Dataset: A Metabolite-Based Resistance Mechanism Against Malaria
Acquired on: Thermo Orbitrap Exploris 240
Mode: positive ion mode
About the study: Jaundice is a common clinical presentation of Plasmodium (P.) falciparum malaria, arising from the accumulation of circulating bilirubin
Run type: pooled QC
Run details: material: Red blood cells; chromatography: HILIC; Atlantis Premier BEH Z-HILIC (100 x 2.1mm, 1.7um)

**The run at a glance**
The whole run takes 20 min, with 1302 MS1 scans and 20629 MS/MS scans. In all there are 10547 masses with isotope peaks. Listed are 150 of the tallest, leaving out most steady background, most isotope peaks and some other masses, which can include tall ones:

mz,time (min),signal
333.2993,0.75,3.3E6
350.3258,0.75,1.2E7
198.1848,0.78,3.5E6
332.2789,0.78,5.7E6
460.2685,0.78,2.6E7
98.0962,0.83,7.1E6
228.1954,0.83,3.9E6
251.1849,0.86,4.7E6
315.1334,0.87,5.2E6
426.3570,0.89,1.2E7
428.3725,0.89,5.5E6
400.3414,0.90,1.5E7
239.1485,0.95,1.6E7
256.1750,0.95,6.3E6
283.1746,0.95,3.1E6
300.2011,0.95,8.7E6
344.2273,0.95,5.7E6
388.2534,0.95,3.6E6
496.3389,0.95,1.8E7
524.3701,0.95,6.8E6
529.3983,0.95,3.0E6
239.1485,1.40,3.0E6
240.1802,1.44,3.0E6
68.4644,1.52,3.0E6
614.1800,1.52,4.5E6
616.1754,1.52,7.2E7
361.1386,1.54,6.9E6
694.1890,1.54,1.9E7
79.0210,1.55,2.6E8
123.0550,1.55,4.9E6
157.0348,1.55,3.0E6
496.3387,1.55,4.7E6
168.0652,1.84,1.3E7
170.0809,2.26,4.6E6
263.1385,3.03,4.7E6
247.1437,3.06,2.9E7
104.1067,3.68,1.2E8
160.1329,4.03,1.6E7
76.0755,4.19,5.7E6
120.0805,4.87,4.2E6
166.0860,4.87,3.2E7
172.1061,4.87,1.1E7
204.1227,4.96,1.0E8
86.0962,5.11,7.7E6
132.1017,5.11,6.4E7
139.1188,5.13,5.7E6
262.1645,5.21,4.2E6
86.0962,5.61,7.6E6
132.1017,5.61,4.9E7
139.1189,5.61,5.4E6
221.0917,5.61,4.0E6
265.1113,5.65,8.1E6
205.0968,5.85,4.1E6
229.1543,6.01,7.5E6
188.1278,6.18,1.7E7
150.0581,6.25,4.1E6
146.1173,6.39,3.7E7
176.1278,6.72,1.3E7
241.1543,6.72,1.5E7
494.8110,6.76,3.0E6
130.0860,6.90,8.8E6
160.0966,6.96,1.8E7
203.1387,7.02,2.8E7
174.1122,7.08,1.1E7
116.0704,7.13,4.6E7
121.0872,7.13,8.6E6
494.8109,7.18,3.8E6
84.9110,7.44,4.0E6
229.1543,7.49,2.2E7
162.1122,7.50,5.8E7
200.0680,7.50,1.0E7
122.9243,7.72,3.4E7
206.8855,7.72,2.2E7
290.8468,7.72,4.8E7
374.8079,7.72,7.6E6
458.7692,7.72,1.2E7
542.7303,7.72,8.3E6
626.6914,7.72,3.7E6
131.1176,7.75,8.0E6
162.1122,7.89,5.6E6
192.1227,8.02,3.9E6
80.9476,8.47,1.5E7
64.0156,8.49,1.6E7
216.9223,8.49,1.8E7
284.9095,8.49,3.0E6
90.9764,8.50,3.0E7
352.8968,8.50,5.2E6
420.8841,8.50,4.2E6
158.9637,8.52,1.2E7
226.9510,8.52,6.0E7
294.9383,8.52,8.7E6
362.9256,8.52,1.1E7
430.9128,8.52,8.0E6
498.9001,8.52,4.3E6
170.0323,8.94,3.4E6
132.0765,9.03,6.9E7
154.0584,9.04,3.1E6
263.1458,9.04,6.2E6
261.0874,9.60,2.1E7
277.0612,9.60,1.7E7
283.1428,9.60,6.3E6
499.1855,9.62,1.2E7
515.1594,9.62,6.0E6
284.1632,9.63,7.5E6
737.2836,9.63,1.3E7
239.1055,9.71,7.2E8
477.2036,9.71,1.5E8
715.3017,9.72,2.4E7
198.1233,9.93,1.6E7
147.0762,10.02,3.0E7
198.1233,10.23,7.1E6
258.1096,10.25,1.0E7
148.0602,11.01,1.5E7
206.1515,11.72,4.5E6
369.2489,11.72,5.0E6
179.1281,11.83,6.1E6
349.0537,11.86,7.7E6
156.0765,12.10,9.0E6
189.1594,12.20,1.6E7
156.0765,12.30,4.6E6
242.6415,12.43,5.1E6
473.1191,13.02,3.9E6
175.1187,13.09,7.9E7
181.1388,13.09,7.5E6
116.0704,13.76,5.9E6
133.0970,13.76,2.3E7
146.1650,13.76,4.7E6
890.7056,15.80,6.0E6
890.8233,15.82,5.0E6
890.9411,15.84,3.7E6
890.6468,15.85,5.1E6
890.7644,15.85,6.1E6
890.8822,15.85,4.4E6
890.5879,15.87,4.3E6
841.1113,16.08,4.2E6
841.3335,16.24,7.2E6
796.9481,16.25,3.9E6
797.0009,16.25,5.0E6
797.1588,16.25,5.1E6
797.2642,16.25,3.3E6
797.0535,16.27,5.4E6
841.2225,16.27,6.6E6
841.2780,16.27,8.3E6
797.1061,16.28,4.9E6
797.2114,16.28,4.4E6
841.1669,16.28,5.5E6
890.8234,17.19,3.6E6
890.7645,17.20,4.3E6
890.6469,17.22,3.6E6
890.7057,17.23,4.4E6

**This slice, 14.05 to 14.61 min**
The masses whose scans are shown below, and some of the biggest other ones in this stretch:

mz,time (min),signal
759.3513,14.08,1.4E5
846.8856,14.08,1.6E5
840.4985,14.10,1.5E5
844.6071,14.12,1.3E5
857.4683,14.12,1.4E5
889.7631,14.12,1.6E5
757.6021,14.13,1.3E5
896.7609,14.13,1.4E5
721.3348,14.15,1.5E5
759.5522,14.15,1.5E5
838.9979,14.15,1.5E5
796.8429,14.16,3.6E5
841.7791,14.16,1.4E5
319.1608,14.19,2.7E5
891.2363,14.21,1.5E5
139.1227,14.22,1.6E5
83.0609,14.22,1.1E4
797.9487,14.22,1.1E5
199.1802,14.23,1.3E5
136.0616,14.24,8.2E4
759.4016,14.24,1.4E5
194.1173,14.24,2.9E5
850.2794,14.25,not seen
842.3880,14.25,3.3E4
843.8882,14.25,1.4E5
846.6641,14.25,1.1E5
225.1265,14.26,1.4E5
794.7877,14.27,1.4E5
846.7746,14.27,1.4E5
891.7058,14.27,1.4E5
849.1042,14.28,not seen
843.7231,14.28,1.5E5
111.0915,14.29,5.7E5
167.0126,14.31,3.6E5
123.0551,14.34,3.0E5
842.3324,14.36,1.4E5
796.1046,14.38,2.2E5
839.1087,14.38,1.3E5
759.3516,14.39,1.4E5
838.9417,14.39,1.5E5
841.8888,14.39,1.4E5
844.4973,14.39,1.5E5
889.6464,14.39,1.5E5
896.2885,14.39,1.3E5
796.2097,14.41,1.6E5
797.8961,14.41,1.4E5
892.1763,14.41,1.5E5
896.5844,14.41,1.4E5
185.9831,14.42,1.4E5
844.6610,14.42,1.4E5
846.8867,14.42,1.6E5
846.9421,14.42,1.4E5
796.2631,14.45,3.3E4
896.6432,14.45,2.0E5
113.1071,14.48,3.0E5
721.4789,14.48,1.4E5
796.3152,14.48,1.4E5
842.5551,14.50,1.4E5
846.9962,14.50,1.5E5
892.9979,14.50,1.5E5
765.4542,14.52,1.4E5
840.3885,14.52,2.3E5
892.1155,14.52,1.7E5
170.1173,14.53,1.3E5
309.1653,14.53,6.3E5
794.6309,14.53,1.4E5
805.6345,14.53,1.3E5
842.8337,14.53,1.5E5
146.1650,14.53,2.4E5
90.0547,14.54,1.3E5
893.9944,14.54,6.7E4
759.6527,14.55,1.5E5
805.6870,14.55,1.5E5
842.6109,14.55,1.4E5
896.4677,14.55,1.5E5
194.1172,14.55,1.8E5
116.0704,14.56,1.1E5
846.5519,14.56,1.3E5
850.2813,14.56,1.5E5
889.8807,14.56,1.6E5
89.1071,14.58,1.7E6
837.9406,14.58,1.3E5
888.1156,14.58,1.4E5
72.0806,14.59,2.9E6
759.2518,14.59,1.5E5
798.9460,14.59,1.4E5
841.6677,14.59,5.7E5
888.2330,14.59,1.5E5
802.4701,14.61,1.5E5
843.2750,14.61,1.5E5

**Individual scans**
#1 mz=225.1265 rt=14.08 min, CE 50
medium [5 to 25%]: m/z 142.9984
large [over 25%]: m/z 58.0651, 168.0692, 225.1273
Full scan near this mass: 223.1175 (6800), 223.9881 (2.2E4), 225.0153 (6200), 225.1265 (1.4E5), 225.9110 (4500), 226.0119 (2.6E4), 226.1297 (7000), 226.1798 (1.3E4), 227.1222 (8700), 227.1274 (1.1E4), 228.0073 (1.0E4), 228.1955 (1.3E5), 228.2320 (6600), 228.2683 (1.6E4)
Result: Ion formula probably C8H21N2O3S+. Estimated probability 0.80.
Peak assignments: 58.0651 = C3H8N+ | 168.0692 = C5H14NO3S+ loss of C3H7N | 225.1273 = C8H21N2O3S+ (precursor)

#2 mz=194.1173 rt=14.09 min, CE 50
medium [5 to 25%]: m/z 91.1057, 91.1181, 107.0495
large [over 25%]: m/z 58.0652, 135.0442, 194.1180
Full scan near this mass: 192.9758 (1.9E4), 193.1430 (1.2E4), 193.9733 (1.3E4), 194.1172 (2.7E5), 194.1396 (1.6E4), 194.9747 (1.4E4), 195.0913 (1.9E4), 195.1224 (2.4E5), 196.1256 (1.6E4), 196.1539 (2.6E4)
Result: Neutral losses: C3H9N to 135.0442. By mass alone: 58.0652 C3H8N+.

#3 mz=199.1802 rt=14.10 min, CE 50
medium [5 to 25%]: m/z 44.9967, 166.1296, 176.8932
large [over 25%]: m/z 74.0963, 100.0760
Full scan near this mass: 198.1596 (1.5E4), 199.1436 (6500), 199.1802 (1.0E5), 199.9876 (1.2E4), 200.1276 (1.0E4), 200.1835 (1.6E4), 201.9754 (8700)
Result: Ion C11H23N2O+, likely [M+H]+ of C11H22N2O; structure open. Estimated probability 0.78. Likely class: Organic carbonic acids and derivatives.
Chance of each structure for C11H22N2O [M+H]+: 3-cyclohexyl-1,1-diethylurea, CCN(CC)C(=O)NC1CCCCC1: 0.37 | not listed: 0.63
Peak assignments: 74.0963 = C4H12N+ | 100.0760 = C5H10NO+ loss of C6H13N

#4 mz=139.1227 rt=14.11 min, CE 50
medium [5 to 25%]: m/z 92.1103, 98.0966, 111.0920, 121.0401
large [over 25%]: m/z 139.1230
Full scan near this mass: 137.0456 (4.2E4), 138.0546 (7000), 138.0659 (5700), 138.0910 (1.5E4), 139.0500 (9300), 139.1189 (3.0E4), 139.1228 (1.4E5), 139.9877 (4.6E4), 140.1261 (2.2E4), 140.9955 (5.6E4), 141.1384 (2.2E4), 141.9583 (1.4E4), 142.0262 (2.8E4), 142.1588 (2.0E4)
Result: Ion formula C8H15N2+; adduct and structure open.

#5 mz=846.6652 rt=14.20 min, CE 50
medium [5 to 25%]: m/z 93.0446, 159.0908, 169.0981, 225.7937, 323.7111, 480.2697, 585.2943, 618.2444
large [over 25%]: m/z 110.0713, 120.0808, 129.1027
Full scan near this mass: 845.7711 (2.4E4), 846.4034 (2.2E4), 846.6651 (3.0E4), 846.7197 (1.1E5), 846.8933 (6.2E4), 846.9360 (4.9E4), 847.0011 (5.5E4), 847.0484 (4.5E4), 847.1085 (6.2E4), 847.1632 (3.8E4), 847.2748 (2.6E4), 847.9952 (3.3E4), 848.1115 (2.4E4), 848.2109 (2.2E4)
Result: By mass alone: 120.0808 C8H10N+, 110.0713 C5H8N3+, 93.0446 C5H5N2+. Commonly read as 120.0808 (phenylalanine immonium), 110.0713 (histidine immonium), though other structures fit. The spectrum may be mixed.

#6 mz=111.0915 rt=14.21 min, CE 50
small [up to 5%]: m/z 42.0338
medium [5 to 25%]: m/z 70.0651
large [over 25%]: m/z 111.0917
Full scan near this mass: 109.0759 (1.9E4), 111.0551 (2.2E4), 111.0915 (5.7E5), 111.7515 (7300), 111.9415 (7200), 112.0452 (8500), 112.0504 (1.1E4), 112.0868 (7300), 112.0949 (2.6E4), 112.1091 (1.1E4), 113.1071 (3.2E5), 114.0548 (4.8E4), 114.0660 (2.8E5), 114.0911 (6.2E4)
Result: Ion formula C6H11N2+; adduct and structure open. This scan alone may not settle the call. Estimated probability 0.97.
Peak assignments: 42.0338 = C2H4N+ loss of C4H7N | 70.0651 = C4H8N+ loss of C2H3N | 111.0917 = C6H11N2+ (precursor)

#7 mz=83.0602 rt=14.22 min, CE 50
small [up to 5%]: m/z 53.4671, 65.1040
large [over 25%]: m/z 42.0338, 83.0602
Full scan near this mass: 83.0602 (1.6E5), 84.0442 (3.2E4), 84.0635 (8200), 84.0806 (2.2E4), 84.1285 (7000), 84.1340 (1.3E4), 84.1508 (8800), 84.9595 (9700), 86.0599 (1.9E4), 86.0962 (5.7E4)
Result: Ion formula C4H7N2+; adduct and structure open. This scan alone may not settle the call. Estimated probability 0.98.
Peak assignments: 42.0338 = C2H4N+ loss of C2H3N | 83.0602 = C4H7N2+ (precursor)

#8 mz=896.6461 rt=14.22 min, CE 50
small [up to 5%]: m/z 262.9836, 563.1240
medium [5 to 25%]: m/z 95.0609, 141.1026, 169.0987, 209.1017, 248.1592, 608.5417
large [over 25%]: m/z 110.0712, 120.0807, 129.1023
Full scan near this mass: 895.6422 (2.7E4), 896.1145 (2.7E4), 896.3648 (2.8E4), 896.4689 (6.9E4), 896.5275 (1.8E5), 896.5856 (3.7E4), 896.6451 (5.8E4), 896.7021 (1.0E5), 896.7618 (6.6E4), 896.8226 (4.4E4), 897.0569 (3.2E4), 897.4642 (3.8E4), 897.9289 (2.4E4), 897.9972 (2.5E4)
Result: By mass alone: 141.1026 C7H13N2O+, 129.1023 C6H13N2O+, 120.0807 C8H10N+, 110.0712 C5H8N3+. Commonly read as 120.0807 (phenylalanine immonium), 110.0712 (histidine immonium), though other structures fit. The spectrum may be mixed.

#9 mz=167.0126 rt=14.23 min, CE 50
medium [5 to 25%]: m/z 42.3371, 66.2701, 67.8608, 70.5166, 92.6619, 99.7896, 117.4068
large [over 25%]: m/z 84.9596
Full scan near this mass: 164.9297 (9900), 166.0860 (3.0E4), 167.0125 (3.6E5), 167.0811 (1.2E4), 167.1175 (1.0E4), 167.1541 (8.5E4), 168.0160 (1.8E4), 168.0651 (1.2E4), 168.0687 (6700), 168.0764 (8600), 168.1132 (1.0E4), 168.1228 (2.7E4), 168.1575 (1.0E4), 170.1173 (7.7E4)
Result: Probably not a sample metabolite as such: calcium adduct ion, CaC5H7N2O2+. This scan alone may not settle the call. Estimated probability 0.87.

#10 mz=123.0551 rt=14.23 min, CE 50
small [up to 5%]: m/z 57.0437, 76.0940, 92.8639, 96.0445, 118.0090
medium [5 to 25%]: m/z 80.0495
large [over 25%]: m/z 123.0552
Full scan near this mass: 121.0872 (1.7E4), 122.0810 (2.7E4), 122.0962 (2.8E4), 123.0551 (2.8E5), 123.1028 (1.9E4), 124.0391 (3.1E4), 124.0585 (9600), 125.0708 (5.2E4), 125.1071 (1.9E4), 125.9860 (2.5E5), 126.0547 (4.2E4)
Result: Tentatively Nicotinamide, NC(=O)c1cccnc1 (C6H6N2O, [M+H]+). Estimated probability 0.61.
Chance of each structure for C6H6N2O [M+H]+: Nicotinamide, NC(=O)c1cccnc1: 0.61 | Isonicotinamide, NC(=O)c1ccncc1: 0.27 | not listed: 0.12
Peak assignments: 57.0437 = C2H5N2+ loss of C4H2O | 80.0495 = C5H6N+ loss of HNCO | 96.0445 = C5H6NO+ loss of HCN | 123.0552 = C6H7N2O+ (precursor)

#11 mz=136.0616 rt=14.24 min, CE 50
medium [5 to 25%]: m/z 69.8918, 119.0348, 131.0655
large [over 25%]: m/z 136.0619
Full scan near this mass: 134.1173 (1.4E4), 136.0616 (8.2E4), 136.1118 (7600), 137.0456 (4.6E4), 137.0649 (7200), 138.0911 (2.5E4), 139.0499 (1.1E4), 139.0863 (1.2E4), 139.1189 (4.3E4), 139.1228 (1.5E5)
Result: Ion formula C5H6N5+; adduct and structure open.

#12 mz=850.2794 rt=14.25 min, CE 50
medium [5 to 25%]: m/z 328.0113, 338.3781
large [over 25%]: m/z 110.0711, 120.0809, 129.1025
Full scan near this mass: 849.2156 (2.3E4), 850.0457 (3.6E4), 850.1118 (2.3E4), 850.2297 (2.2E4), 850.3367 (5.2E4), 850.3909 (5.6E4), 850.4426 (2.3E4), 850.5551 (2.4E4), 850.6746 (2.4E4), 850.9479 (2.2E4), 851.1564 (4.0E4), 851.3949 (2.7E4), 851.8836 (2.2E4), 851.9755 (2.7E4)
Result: By mass alone: 129.1025 C6H13N2O+, 120.0809 C8H10N+, 110.0711 C5H8N3+. Commonly read as 120.0809 (phenylalanine immonium), 110.0711 (histidine immonium), though other structures fit.

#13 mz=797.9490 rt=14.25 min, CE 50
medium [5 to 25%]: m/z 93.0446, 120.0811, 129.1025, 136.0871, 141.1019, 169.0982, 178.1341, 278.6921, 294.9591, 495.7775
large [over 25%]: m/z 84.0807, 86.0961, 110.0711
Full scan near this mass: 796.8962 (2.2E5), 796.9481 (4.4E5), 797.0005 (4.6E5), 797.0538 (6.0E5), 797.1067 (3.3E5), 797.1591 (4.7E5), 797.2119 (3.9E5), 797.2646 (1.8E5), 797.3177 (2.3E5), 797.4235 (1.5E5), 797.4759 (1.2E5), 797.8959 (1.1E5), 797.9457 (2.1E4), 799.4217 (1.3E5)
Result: By mass alone: 141.1019 C7H13N2O+, 136.0871 C7H10N3+, 129.1025 C6H13N2O+, 120.0811 C8H10N+, 110.0711 C5H8N3+, 93.0446 C5H5N2+, 86.0961 C5H12N+, 84.0807 C5H10N+. Commonly read as 120.0811 (phenylalanine immonium), 110.0711 (histidine immonium), 86.0961 (leucine or isoleucine immonium), though other structures fit. The spectrum may be mixed.

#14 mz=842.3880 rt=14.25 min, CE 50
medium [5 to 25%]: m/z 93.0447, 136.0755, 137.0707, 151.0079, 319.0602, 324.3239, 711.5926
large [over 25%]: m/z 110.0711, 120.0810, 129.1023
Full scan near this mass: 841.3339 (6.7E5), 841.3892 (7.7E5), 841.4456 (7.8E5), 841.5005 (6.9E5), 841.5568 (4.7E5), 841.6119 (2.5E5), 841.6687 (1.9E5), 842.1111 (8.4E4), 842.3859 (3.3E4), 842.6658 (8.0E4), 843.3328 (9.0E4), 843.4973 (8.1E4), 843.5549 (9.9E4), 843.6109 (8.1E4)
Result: By mass alone: 137.0707 C7H9N2O+, 136.0755 C8H10NO+, 129.1023 C6H13N2O+, 120.0810 C8H10N+, 110.0711 C5H8N3+, 93.0447 C5H5N2+. Commonly read as 120.0810 (phenylalanine immonium), 110.0711 (histidine immonium), though other structures fit. The spectrum may be mixed.

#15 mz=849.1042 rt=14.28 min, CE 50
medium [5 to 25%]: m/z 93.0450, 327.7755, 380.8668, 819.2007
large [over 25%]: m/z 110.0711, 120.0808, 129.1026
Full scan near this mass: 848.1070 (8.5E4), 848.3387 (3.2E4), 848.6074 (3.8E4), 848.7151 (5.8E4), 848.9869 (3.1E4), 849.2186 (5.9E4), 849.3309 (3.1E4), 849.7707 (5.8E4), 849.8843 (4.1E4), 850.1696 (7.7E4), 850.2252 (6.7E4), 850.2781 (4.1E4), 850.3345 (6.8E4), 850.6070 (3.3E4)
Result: By mass alone: 120.0808 C8H10N+, 110.0711 C5H8N3+, 93.0450 C5H5N2+. Commonly read as 120.0808 (phenylalanine immonium), 110.0711 (histidine immonium), though other structures fit.

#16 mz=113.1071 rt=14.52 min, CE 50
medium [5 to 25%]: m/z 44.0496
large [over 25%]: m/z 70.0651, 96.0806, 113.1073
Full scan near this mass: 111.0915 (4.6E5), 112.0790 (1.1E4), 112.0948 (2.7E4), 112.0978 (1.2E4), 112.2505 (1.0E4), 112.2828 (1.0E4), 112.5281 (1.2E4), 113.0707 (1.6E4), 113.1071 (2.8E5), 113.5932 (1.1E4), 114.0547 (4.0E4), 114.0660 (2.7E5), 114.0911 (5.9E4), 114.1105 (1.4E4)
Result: Ion formula C6H13N2+; adduct and structure open. Estimated probability 1.00.
Chance of each structure for C6H12N2 [M+H]+: 2,4,5-trimethyl-2,3-dihydro-1H-imidazole, CC1=C(C)NC(C)N1: 0.06 | 5,6-dimethyl-1,2,3,6-tetrahydropyrazine, CC1=NCCNC1C: 0.06 | 1,2,3,6,7,8-hexahydro-1,4-diazocine, C1=NCCNCCC1: 0.06 | 1-[(2R)-pyrrolidin-2-yl]ethanimine, CC(=N)C1CCCN1: 0.03 | not listed: 0.79
Peak assignments: 44.0496 = C2H6N+ loss of C4H7N | 70.0651 = C4H8N+ loss of C2H5N | 96.0806 = C6H10N+ loss of NH3 | 113.1073 = C6H13N2+ (precursor)

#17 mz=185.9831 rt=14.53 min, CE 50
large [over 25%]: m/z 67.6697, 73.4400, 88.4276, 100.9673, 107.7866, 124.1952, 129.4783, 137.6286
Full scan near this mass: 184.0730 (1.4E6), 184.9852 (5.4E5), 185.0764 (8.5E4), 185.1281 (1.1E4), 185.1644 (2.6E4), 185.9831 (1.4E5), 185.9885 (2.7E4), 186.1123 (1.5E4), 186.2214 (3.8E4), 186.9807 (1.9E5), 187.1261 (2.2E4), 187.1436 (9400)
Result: Likely inorganic or metal-containing ion. This scan alone may not settle the call. Estimated probability 0.78.

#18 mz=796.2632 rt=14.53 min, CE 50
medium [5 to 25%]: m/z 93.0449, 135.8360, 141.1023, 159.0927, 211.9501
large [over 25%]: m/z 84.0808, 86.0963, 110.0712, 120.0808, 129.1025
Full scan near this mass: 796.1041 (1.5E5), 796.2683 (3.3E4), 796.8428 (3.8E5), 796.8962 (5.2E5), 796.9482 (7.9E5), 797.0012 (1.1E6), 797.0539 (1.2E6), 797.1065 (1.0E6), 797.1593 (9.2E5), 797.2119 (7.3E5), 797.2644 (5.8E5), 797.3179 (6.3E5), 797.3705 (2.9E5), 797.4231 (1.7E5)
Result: By mass alone: 141.1023 C7H13N2O+, 129.1025 C6H13N2O+, 120.0808 C8H10N+, 110.0712 C5H8N3+, 93.0449 C5H5N2+, 86.0963 C5H12N+, 84.0808 C5H10N+. Commonly read as 120.0808 (phenylalanine immonium), 110.0712 (histidine immonium), 86.0963 (leucine or isoleucine immonium), though other structures fit. The spectrum may be mixed.

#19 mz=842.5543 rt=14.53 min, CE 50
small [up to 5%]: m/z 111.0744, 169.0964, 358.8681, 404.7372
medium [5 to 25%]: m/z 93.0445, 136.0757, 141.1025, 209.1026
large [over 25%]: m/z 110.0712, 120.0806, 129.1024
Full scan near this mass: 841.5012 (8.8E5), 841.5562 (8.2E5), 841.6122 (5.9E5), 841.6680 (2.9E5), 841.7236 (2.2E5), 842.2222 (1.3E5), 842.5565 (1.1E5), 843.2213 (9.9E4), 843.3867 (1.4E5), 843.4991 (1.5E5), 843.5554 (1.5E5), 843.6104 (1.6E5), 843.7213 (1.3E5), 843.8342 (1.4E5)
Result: By mass alone: 141.1025 C7H13N2O+, 136.0757 C8H10NO+, 129.1024 C6H13N2O+, 120.0806 C8H10N+, 110.0712 C5H8N3+, 93.0445 C5H5N2+. Commonly read as 120.0806 (phenylalanine immonium), 110.0712 (histidine immonium), though other structures fit. The spectrum may be mixed.

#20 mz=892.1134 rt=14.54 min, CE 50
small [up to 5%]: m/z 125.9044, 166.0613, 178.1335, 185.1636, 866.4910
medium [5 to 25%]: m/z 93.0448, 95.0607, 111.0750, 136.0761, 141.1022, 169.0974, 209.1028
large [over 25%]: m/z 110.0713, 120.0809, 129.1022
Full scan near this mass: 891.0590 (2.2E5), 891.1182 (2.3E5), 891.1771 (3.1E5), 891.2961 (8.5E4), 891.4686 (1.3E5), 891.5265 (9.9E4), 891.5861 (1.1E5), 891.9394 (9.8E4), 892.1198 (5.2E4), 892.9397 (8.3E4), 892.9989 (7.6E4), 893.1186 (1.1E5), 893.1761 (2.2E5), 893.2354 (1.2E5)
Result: By mass alone: 169.0974 C8H13N2O2+, 141.1022 C7H13N2O+, 129.1022 C6H13N2O+, 120.0809 C8H10N+, 110.0713 C5H8N3+, 95.0607 C5H7N2+, 93.0448 C5H5N2+. Commonly read as 120.0809 (phenylalanine immonium), 110.0713 (histidine immonium), though other structures fit. The spectrum may be mixed.

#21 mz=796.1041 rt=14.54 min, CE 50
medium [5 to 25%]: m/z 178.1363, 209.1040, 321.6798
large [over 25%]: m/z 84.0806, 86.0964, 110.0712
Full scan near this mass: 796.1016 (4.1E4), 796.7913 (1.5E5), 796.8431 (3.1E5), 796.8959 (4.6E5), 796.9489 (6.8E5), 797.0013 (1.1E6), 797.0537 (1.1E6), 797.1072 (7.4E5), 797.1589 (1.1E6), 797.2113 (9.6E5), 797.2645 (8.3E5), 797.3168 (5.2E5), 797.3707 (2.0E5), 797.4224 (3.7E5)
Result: By mass alone: 110.0712 C5H8N3+, 86.0964 C5H12N+, 84.0806 C5H10N+. Commonly read as 110.0712 (histidine immonium), 86.0964 (leucine or isoleucine immonium), 84.0806 (lysine or pipecolate immonium), though other structures fit. The spectrum may be mixed.

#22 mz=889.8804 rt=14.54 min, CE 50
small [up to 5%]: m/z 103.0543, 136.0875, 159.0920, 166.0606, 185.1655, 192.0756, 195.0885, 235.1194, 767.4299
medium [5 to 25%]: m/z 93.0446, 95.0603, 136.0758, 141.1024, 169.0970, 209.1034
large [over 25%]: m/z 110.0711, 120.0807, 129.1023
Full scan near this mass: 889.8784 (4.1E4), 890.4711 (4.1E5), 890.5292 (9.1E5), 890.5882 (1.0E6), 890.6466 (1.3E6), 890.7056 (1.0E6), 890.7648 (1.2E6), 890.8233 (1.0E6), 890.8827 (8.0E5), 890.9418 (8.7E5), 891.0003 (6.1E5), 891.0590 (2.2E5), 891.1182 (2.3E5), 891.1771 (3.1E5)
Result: By mass alone: 169.0970 C8H13N2O2+, 141.1024 C7H13N2O+, 136.0758 C8H10NO+, 129.1023 C6H13N2O+, 120.0807 C8H10N+, 110.0711 C5H8N3+, 95.0603 C5H7N2+, 93.0446 C5H5N2+. Commonly read as 120.0807 (phenylalanine immonium), 110.0711 (histidine immonium), though other structures fit. The spectrum may be mixed.

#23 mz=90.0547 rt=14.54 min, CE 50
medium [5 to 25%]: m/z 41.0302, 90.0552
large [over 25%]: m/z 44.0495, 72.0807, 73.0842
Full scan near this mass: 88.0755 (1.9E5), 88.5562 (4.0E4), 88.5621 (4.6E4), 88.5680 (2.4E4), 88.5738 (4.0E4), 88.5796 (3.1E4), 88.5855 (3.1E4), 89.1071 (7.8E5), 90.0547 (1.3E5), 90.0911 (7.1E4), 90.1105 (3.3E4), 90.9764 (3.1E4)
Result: Ion C3H8NO2+, likely [M+H]+ of C3H7NO2; structure open.

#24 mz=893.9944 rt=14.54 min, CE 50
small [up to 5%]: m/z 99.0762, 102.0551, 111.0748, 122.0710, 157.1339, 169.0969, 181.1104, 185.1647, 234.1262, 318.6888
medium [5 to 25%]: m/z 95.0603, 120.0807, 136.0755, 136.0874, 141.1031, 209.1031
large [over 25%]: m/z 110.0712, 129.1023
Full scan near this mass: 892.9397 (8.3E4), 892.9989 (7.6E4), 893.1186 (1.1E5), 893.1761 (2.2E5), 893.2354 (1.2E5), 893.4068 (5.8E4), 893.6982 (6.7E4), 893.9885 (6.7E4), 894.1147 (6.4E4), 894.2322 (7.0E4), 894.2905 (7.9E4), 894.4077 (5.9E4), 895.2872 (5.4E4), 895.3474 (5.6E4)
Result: By mass alone: 136.0755 C8H10NO+, 129.1023 C6H13N2O+, 120.0807 C8H10N+, 110.0712 C5H8N3+, 95.0603 C5H7N2+. Commonly read as 120.0807 (phenylalanine immonium), 110.0712 (histidine immonium), though other structures fit. The spectrum may be mixed.

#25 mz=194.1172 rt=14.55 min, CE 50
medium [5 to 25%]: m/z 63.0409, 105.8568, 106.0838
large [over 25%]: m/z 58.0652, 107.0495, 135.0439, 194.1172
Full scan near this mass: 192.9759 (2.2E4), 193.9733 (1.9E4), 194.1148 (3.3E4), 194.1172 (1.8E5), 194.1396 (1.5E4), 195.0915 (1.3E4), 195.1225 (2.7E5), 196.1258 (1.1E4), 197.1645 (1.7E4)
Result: Neutral losses: C3H9N to 135.0439. By mass alone: 107.0495 C7H7O+, 58.0652 C3H8N+.

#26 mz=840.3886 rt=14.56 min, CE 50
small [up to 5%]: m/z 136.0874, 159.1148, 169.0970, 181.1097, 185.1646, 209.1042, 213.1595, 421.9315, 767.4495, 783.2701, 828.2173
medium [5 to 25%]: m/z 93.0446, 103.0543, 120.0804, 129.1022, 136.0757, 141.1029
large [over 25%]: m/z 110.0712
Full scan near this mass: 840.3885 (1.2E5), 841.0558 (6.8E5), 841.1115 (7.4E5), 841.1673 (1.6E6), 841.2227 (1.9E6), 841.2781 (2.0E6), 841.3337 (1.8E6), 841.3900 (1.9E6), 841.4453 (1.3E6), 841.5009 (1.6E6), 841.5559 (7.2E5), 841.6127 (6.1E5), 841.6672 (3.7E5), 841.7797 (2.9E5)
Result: By mass alone: 136.0757 C8H10NO+, 129.1022 C6H13N2O+, 120.0804 C8H10N+, 110.0712 C5H8N3+, 103.0543 C8H7+, 93.0446 C5H5N2+. Commonly read as 120.0804 (phenylalanine immonium), 110.0712 (histidine immonium), though other structures fit. The spectrum may be mixed.

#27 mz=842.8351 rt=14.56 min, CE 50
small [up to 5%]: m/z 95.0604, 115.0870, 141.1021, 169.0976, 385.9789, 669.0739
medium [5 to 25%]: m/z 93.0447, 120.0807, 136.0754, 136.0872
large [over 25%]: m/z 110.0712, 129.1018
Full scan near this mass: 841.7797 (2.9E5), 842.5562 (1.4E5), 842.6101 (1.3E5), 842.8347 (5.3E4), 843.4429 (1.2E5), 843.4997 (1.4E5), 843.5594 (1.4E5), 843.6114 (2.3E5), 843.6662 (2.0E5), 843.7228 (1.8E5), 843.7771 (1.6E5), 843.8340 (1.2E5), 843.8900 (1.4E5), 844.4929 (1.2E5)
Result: By mass alone: 136.0872 C7H10N3+, 136.0754 C8H10NO+, 129.1018 C6H13N2O+, 120.0807 C8H10N+, 110.0712 C5H8N3+, 93.0447 C5H5N2+. Commonly read as 120.0807 (phenylalanine immonium), 110.0712 (histidine immonium), though other structures fit. The spectrum may be mixed.

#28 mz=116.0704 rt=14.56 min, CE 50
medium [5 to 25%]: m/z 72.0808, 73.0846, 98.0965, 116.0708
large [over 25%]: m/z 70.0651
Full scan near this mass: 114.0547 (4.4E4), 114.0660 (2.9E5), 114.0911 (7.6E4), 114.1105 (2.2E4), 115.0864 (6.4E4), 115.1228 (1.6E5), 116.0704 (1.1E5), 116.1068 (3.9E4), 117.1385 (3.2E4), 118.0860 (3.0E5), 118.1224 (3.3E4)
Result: C5H9NO2, seen as [M+H]+; assigned to Proline, O=C(O)C1CCCN1. Estimated probability 0.96. Likely class: Carboxylic acids and derivatives.
Chance of each structure for C5H9NO2 [M+H]+: Proline, O=C(O)C1CCCN1: 0.96 | not listed: 0.04
Peak assignments: 70.0651 = C4H8N+ pyrrolinium (proline/pyrrolidine immonium) | 72.0808 = C4H10N+ loss of CO2 | 116.0708 = C5H10NO2+ (precursor)

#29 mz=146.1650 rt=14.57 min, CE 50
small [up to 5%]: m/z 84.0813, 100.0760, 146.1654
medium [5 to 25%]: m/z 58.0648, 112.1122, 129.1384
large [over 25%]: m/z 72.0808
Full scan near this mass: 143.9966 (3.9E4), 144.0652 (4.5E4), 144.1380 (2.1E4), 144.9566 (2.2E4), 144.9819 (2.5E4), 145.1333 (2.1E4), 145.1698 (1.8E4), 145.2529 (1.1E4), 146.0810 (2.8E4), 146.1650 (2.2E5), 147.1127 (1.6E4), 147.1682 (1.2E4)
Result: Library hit: spermidine; C7H19N3; [M+H]+; NCCCCNCCCN. Class: Organic nitrogen compounds / Organonitrogen compounds.
Peak assignments: 58.0648 = C3H8N+ loss of C4H12N2 | 72.0808 = C4H10N+ from *CCCCN | 129.1384 = C7H17N2+ loss of NH3 | 146.1654 = C7H20N3+ (precursor)

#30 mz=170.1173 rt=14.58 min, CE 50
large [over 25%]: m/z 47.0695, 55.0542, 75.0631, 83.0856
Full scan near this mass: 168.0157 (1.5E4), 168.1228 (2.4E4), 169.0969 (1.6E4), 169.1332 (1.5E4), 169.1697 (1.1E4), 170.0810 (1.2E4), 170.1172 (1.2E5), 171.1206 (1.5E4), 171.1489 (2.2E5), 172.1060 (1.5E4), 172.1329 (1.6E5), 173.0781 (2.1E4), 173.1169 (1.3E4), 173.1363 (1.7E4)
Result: Ion formula C9H16NO2+; adduct and structure open. Estimated probability 0.99.
Peak assignments: 55.0542 = C4H7+ | 83.0856 = C6H11+ loss of C3H5NO2

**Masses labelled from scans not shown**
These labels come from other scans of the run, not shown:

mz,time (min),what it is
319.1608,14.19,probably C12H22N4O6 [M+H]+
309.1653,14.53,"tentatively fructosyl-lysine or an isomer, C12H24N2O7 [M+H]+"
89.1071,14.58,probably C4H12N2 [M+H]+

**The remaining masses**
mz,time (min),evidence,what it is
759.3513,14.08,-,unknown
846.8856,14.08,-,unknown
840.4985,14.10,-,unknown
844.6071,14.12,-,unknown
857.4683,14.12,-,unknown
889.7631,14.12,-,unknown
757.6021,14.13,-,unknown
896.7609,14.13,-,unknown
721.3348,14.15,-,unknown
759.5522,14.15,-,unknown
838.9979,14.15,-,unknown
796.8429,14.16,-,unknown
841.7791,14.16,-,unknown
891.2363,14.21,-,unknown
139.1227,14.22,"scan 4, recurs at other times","probably C8H15N2+ (perhaps background, or a peak's tail)"
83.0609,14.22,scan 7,probably C4H7N2+
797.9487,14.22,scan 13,unknown
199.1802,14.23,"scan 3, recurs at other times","probably C11H22N2O [M+H]+ (perhaps background, or a peak's tail)"
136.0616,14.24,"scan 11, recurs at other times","probably C5H6N5+ (perhaps background, or a peak's tail)"
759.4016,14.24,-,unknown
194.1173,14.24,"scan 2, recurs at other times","unknown (perhaps background, or a peak's tail)"
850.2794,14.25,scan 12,unknown
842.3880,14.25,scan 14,unknown
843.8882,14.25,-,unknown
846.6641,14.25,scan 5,unknown
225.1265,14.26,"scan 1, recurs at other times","tentatively C8H21N2O3S+ (perhaps background, or a peak's tail)"
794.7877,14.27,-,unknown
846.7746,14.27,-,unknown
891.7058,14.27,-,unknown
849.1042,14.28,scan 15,unknown
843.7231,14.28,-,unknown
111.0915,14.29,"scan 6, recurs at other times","probably C6H11N2+ (perhaps background, or a peak's tail)"
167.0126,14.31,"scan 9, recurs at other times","probably a calcium adduct ion (perhaps background, or a peak's tail)"
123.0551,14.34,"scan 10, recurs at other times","tentatively Nicotinamide, C6H6N2O [M+H]+ (perhaps background, or a peak's tail)"
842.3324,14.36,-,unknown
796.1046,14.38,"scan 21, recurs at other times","unknown (perhaps background, or a peak's tail)"
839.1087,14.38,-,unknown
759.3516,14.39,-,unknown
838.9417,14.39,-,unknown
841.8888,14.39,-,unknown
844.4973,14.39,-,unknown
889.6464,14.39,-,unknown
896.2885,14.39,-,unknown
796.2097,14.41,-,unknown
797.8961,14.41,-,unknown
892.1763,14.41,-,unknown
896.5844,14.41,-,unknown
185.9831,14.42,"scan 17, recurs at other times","probably an inorganic or metal-containing ion (perhaps background, or a peak's tail)"
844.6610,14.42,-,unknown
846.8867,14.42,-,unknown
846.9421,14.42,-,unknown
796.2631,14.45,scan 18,unknown
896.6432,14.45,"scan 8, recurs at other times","unknown (perhaps background, or a peak's tail)"
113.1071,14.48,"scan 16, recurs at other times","C6H13N2+ (perhaps background, or a peak's tail)"
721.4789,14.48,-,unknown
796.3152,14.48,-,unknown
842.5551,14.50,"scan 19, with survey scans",probably an isotope peak of 840.5555
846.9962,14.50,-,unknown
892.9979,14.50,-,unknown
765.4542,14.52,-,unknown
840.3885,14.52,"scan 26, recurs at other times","unknown (perhaps background, or a peak's tail)"
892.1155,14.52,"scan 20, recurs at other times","unknown (perhaps background, or a peak's tail)"
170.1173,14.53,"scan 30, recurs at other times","C9H16NO2+ (perhaps background, or a peak's tail)"
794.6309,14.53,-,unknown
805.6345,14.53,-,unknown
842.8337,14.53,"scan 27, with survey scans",probably an isotope peak of 842.3329
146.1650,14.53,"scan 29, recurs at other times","putatively spermidine, C7H19N3 [M+H]+ (perhaps background, or a peak's tail)"
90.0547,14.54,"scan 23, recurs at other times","probably C3H7NO2 [M+H]+ (perhaps background, or a peak's tail)"
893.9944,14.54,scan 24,unknown
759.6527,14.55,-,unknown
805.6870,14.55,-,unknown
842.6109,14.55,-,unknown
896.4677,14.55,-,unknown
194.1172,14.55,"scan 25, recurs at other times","unknown (perhaps background, or a peak's tail)"
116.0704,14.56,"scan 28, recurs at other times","Proline, C5H9NO2 [M+H]+ (perhaps background, or a peak's tail)"
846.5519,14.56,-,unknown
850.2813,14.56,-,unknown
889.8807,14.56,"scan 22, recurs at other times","unknown (perhaps background, or a peak's tail)"
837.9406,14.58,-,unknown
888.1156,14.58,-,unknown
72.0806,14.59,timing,probably [M+H-NH3]+ of the molecule that gives 89.1071 (C4H12N2)
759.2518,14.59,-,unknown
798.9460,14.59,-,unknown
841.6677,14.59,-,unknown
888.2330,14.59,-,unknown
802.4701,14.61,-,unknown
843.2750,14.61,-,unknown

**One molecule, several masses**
- At 14.58 min, 2 masses probably come from one molecule, C4H12N2: 89.1071 [M+H]+ and 72.0806 [M+H-NH3]+.